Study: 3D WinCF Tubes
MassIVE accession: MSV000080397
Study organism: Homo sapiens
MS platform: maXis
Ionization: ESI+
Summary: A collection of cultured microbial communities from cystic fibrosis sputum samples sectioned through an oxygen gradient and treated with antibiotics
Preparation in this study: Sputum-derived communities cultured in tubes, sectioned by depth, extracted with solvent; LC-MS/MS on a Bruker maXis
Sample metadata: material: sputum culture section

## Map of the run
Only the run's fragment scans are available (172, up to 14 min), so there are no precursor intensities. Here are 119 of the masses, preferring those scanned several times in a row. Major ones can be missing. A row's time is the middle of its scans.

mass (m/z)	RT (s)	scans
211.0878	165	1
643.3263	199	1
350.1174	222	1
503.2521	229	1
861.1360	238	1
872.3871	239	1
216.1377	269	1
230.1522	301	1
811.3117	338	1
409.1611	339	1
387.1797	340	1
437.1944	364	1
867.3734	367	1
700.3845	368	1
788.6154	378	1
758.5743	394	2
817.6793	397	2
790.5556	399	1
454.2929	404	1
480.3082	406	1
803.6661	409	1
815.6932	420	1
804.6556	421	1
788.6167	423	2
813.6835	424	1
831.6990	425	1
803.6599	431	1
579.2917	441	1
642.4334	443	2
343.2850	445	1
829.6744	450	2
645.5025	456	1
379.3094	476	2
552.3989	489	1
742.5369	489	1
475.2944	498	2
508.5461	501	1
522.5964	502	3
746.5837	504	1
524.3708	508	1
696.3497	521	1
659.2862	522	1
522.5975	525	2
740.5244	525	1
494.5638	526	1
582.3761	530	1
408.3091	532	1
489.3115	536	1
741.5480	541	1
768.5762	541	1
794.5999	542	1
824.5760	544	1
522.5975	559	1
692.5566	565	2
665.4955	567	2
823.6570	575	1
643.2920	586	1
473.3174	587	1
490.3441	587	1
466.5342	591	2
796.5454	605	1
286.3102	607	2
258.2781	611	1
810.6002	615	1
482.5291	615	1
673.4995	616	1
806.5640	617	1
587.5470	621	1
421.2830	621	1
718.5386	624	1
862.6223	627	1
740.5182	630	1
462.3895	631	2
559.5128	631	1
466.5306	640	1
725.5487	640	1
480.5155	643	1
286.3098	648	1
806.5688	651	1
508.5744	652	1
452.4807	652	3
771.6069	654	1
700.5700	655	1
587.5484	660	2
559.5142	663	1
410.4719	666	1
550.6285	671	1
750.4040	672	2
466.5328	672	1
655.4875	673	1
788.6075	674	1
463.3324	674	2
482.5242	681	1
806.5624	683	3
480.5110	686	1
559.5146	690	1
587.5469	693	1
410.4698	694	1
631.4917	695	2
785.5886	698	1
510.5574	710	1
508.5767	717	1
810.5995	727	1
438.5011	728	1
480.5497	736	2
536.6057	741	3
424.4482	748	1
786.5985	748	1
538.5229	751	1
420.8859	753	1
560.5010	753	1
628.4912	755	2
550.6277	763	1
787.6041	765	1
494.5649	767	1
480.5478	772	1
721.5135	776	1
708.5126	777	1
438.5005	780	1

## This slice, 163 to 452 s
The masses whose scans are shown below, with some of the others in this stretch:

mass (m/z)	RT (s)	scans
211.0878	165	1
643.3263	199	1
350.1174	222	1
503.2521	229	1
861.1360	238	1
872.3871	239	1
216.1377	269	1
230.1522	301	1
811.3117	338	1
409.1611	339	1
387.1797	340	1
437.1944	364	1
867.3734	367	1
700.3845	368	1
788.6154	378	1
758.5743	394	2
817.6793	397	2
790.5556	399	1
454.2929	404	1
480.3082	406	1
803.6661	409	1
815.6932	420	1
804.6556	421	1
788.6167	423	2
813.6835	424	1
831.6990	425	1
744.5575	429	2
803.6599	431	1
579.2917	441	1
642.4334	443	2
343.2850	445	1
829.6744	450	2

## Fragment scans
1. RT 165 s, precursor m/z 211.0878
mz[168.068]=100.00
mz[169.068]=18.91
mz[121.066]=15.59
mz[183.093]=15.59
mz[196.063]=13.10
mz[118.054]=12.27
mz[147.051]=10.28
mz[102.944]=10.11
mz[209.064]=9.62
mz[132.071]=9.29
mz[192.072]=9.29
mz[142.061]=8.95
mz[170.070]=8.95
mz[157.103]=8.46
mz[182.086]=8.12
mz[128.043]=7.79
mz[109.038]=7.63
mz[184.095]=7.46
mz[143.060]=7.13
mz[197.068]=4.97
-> Mass differences fit CO to 183.093. Ion C13H11N2O+, likely [M+H]+ of C13H10N2O; structure open. Estimated probability 0.83.
Ranked candidates:
Pyocyanin, C[n+]1c2ccccc2nc2c([O-])cccc21 as [M+H]+, p=39%
C[n+]1c2ccccc2nc2cc(O)ccc21 as [M]+, p=5%
something else, p=56%

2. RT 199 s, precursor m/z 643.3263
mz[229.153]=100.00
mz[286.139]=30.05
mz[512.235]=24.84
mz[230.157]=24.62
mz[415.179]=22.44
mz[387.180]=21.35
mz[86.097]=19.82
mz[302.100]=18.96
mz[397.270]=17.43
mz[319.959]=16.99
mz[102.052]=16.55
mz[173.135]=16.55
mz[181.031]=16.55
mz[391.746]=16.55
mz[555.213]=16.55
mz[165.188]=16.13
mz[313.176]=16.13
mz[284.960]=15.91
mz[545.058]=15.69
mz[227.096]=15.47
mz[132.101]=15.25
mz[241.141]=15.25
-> Ion C28H47N6O11+, likely [M+H]+ of C28H46N6O11; structure open. A better scan would help confirm this. Estimated probability 0.72.

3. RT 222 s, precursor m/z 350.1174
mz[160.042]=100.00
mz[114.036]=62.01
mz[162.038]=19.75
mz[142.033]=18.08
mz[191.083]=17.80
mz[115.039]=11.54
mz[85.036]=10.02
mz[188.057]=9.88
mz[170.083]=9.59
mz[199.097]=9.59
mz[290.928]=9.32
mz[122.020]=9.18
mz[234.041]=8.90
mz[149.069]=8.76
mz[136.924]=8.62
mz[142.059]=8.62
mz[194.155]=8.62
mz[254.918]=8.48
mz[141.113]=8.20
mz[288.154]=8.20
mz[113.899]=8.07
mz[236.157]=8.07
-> Fragments: 160.042 C6H10NO2S+, 114.036 C5H8NS+. Likely Ampicillin, CC1(C)SC2C(NC(=O)C(N)c3ccccc3)C(=O)N2C1C(=O)O or a close isomer (C16H19N3O4S, [M+H]+). Estimated probability 0.90.
Ranked candidates for C16H19N3O4S [M+H]+:
Ampicillin, CC1(C)SC2C(NC(=O)C(N)c3ccccc3)C(=O)N2C1C(=O)O, p=32%
Penicillin T, CC1(C)SC2C(NC(=O)Cc3ccc(N)cc3)C(=O)N2C1C(=O)O, p=6%
something else, p=62%

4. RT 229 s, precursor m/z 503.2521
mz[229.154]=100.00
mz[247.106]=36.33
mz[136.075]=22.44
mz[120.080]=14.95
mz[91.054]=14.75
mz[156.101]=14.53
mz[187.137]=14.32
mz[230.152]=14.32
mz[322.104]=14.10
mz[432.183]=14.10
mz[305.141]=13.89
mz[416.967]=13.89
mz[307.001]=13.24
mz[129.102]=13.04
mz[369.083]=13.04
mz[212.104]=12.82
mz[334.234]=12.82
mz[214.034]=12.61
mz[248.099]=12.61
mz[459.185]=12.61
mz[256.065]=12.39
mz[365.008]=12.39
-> Low-mass fragments fit 120.080 C8H10N+, 91.054 C7H7+. No confident formula. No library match.

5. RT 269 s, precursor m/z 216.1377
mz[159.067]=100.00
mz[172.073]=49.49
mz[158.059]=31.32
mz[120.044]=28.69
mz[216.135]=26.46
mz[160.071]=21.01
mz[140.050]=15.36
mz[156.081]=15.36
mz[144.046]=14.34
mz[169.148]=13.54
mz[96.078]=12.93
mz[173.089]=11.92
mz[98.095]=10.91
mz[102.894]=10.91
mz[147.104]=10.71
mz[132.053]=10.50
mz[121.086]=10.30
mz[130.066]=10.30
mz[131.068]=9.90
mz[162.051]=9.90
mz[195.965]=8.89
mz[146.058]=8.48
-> Assigned product ions: 158.059 C10H8NO+, 120.044 C7H6NO+. Ion C14H18NO+, likely [M+H]+ of C14H17NO; structure open. Estimated probability 0.96.
Ranked candidates for C14H17NO [M+H]+:
Pseudane V, CCCCCc1cc(=O)c2ccccc2[nH]1, p=18%
2-isopentylquinoline-4-one, CC(C)CCc1cc(=O)c2ccccc2[nH]1, p=5%
something else, p=77%

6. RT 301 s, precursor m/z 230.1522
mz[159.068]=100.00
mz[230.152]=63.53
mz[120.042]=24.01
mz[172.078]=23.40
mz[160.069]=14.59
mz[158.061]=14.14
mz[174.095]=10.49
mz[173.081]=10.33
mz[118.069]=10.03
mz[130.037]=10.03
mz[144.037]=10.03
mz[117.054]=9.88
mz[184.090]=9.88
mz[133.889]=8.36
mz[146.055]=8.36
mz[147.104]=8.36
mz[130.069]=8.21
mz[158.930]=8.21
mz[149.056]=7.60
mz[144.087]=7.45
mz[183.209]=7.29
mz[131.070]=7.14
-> Best ion formula, uncertain: C15H20NO+. Estimated probability 0.57.

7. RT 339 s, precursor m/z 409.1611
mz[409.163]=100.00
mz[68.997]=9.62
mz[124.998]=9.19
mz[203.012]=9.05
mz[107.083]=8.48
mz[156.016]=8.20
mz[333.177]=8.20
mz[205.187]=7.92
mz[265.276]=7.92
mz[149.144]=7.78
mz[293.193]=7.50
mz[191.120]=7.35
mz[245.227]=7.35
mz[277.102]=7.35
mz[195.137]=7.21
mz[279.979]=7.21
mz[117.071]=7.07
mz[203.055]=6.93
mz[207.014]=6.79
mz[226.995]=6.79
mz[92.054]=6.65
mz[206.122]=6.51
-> Best ion formula, uncertain: C22H26NaO6+. A better scan would help confirm this.

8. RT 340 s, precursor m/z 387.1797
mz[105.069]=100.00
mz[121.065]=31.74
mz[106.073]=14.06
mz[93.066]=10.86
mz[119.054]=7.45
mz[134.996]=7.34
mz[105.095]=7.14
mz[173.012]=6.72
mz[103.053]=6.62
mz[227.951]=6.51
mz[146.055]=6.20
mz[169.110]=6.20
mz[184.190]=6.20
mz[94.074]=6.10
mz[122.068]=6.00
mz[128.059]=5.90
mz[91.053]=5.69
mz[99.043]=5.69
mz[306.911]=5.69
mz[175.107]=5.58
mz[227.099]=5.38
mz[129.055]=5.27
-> Fragment formulas: 121.065 C8H9O+, 105.069 C8H9+, 103.053 C8H7+, 91.053 C7H7+. [M+H]+ of C22H26O6; best candidate, uncertain: Cc1ccc(C2OC3COC(c4ccc(C)cc4)OC3C(C(O)CO)O2)cc1. Estimated probability 0.51.
Ranked candidates for C22H26O6 [M+H]+:
Cc1ccc(C2OC3COC(c4ccc(C)cc4)OC3C(C(O)CO)O2)cc1, p=51%
Cc1ccc(C2OC3COC(c4ccccc4C)OC3C(C(O)CO)O2)cc1, p=7%
Cc1cccc(C2OC3COC(c4cccc(C)c4)OC3C(C(O)CO)O2)c1, p=4%
Cc1ccccc1C1OC2COC(c3ccccc3C)OC2C(C(O)CO)O1, p=3%
something else, p=35%

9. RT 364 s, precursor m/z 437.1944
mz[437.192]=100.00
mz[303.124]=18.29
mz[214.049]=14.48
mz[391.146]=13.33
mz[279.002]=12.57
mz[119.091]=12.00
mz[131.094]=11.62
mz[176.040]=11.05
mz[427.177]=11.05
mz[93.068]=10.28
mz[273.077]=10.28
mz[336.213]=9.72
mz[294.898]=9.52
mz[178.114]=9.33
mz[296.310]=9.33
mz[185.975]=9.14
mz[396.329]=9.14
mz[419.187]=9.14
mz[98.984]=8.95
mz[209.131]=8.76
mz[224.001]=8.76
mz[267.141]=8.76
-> Best ion formula, uncertain: C24H30NaO6+. A better scan would help confirm this.

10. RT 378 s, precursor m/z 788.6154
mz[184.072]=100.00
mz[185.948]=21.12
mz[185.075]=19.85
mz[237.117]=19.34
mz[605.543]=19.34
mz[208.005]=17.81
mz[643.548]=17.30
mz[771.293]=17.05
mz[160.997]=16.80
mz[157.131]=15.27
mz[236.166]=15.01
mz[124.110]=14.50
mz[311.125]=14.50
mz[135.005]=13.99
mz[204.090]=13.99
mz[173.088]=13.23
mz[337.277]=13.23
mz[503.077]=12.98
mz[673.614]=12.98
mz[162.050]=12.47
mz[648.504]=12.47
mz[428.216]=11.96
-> Peaks explained: 428.216 C21H35NO6P+, 124.110 C8H14N+. [M+H]+ of PC 36:1, C44H86NO8P (rule-based lipid annotation).

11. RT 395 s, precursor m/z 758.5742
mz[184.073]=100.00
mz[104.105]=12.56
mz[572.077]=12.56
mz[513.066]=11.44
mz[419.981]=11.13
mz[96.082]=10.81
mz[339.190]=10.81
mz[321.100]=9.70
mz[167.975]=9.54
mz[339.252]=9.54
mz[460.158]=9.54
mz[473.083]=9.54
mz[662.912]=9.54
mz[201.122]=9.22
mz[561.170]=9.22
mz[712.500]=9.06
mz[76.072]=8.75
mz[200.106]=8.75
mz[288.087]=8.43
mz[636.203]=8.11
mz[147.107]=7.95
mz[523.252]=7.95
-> [M+H]+ of PC 34:2, C42H80NO8P. A better scan would help confirm this. Estimated probability 0.90.

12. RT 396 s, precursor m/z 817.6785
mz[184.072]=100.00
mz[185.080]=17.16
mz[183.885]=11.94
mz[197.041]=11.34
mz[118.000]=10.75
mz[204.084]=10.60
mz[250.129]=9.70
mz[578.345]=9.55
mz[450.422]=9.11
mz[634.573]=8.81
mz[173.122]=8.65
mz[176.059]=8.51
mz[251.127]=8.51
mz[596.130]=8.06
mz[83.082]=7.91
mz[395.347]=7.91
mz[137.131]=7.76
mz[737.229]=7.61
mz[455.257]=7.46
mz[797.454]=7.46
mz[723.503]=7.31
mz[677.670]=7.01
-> Fragment formulas: 634.573 C40H76NO4+, 251.127 C14H19O4+, 185.080 C9H13O4+. A weak lead: PC O-38:2, C46H90NO7P, [M+NH4]+. Estimated probability 0.67.

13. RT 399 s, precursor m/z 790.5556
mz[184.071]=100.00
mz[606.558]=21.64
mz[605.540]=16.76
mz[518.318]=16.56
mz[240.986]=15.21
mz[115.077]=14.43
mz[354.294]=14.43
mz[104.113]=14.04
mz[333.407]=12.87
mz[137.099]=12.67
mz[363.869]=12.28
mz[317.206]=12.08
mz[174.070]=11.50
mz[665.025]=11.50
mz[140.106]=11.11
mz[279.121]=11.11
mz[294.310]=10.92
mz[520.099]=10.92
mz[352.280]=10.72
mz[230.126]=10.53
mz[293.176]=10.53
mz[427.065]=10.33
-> Best ion formula, uncertain: C42H81NO10P+. A better scan would help confirm this.

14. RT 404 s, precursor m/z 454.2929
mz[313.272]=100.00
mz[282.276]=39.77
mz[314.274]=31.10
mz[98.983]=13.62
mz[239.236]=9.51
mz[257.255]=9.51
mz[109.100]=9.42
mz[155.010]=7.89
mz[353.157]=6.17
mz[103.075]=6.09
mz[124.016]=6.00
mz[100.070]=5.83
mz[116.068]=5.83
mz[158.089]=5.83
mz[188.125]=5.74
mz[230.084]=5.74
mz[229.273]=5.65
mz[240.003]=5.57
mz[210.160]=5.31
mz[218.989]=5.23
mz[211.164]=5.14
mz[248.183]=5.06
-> Assigned ions: 313.272 C19H37O3+, 282.276 C18H36NO+, 98.983 H4O4P+. [M+H]+ of LPE 16:0, C21H44NO7P (rule-based lipid annotation). The spectrum gives chain length, not branching or attachment site.

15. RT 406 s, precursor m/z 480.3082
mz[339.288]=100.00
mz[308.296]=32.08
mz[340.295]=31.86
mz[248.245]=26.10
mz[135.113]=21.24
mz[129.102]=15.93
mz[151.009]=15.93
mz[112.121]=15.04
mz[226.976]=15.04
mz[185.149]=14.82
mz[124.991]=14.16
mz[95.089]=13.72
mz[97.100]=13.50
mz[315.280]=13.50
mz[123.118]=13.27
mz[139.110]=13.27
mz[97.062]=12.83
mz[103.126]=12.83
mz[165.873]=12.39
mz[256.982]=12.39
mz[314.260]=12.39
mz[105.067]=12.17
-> Mass differences fit C2H8NO4P to 339.288. Peaks explained: 339.288 C21H39O3+, 308.296 C20H38NO+, 139.110 C9H15O+, 97.100 C7H13+. Ion formula C23H47NO7P+; adduct and structure open.

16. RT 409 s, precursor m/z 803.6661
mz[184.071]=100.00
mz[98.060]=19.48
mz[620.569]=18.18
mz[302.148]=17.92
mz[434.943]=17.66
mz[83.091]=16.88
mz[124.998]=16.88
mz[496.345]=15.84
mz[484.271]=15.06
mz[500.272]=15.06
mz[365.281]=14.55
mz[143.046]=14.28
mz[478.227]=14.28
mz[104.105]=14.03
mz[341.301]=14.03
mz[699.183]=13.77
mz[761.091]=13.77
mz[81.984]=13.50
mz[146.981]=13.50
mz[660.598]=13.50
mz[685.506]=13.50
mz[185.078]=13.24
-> Assigned product ions: 124.998 C4HN2O3+, 98.060 C5H8NO+. Likely the lipid SM 40:0;O4 (C45H93N2O8P, [M+H-H2O]+).

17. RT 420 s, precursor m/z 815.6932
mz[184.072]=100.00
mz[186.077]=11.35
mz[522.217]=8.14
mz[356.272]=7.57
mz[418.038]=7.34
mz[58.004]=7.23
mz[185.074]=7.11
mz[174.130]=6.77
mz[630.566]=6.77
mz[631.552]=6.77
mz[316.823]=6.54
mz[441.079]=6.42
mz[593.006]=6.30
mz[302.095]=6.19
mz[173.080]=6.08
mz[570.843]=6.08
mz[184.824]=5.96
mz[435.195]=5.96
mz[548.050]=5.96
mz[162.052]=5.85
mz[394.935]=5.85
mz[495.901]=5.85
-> Ion C47H96N2O6P+, likely [M+H]+ of C47H95N2O6P; structure open. Estimated probability 0.74.

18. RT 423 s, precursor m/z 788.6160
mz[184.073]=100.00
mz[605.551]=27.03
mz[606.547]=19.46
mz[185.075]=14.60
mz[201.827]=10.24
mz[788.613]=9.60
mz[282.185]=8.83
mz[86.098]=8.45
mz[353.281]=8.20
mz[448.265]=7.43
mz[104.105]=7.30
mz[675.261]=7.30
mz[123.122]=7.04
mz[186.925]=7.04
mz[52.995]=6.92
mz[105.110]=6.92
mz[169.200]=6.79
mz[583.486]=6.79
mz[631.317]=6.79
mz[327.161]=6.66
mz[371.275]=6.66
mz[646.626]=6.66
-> Assigned ions: 605.551 C39H73O4+, 583.486 C35H68O4P+, 282.185 C19H24NO+. Level 3: PC 36:1 | C44H86NO8P | [M+H]+. Sum composition; the individual chains are not resolved.

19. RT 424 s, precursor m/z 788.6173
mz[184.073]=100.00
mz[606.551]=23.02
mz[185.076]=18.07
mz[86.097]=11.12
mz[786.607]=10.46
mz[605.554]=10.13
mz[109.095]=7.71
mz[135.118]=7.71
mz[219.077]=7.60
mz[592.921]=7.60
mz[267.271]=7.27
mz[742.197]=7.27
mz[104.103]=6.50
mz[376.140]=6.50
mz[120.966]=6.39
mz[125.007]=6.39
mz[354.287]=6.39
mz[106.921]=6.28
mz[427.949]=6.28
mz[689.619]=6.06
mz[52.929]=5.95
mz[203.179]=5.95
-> Assigned product ions: 606.551 C35H77NO4P+, 605.554 C39H73O4+, 86.097 C5H12N+. Lipid: PC 36:1 (C44H86NO8P, [M+H]+). Sum composition; the individual chains are not resolved.

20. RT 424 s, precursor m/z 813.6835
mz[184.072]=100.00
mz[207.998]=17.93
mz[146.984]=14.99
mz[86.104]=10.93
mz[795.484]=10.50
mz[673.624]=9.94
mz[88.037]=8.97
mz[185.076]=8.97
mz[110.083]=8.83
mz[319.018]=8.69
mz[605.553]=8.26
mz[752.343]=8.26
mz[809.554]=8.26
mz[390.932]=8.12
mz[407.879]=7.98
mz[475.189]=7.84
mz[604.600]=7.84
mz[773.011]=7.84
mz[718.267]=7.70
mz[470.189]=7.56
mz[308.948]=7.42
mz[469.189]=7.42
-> Assigned ions: 604.600 C40H78NO2+, 207.998 C5H7NO6P+, 146.984 C4H4O4P+. Ion C47H94N2O6P+, likely [M+H]+ of C47H93N2O6P; structure open. Estimated probability 0.74. Likely class: Sphingolipids.

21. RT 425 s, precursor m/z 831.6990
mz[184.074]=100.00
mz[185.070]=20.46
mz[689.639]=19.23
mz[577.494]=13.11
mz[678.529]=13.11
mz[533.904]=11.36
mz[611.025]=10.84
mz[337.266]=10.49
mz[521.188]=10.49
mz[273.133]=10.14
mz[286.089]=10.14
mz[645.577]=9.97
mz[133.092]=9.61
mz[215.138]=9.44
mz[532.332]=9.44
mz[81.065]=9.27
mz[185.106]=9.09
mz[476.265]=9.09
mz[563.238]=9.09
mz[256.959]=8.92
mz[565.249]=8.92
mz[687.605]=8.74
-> Best ion formula, uncertain: C47H96N2O7P+.

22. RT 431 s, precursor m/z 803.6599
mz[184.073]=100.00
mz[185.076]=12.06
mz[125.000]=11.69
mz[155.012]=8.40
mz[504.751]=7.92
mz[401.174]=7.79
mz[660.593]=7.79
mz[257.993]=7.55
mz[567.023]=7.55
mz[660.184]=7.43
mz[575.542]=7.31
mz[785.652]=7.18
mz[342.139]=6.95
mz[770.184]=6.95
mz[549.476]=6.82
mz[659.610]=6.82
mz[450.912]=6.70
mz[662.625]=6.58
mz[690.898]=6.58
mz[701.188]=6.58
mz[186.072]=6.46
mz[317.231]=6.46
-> Best ion formula, uncertain: C45H92N2O7P+.

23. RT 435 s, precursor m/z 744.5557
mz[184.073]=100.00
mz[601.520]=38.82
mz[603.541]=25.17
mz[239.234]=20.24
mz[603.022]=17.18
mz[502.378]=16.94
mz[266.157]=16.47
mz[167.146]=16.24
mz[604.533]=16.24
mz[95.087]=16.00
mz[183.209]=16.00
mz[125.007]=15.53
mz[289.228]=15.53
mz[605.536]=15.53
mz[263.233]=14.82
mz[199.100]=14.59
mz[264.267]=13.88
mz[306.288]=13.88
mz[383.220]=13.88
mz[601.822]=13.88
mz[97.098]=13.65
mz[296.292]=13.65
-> Best ion formula, uncertain: C41H79NO8P+.

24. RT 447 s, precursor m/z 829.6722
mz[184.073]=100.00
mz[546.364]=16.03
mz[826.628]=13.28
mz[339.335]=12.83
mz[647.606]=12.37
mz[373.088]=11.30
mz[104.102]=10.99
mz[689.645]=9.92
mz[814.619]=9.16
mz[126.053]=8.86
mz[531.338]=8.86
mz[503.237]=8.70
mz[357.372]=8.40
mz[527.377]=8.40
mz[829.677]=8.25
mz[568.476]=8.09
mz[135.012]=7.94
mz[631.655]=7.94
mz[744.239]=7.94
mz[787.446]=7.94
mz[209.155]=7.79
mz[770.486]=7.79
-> Best ion formula, uncertain: C47H94N2O7P+. A better scan would help confirm this. Estimated probability 0.77.

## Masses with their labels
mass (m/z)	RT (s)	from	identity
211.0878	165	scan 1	probably C13H10N2O [M+H]+
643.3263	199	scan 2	probably C28H46N6O11 [M+H]+
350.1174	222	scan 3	likely Ampicillin or an isomer, C16H19N3O4S [M+H]+
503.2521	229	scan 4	unassigned
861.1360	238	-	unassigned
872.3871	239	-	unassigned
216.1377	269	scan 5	probably C14H17NO [M+H]+
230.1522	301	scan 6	tentatively C15H20NO+
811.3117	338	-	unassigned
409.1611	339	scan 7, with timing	probably [M+Na]+ of the molecule that gives 387.1797 (C22H26O6)
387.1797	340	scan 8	tentatively Cc1ccc(C2OC3COC(c4ccc(C)cc4)OC3C(C(O)CO)O2)cc1, C22H26O6 [M+H]+
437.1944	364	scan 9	tentatively C24H30NaO6+
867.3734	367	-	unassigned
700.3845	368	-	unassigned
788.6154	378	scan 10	PC 36:1, C44H86NO8P [M+H]+
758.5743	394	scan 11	likely PC 34:2, C42H80NO8P [M+H]+
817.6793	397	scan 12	tentatively PC O-38:2, C46H90NO7P [M+NH4]+
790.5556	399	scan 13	tentatively C42H81NO10P+
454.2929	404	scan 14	LPE 16:0, C21H44NO7P [M+H]+
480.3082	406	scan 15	probably C23H47NO7P+
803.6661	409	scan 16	likely SM 40:0;O4, C45H93N2O8P [M+H-H2O]+
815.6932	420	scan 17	probably C47H95N2O6P [M+H]+
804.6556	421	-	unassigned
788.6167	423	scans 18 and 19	PC 36:1, C44H86NO8P [M+H]+
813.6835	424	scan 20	probably C47H93N2O6P [M+H]+
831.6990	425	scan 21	tentatively C47H96N2O7P+
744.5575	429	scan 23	tentatively C41H79NO8P+
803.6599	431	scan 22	tentatively C45H92N2O7P+
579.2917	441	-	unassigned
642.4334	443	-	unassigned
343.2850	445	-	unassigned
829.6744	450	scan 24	tentatively C47H94N2O7P+

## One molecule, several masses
- At 340 s, 2 masses probably come from one molecule, tentatively Cc1ccc(C2OC3COC(c4ccc(C)cc4)OC3C(C(O)CO)O2)cc1 (C22H26O6): 387.1797 [M+H]+ and 409.1611 [M+Na]+.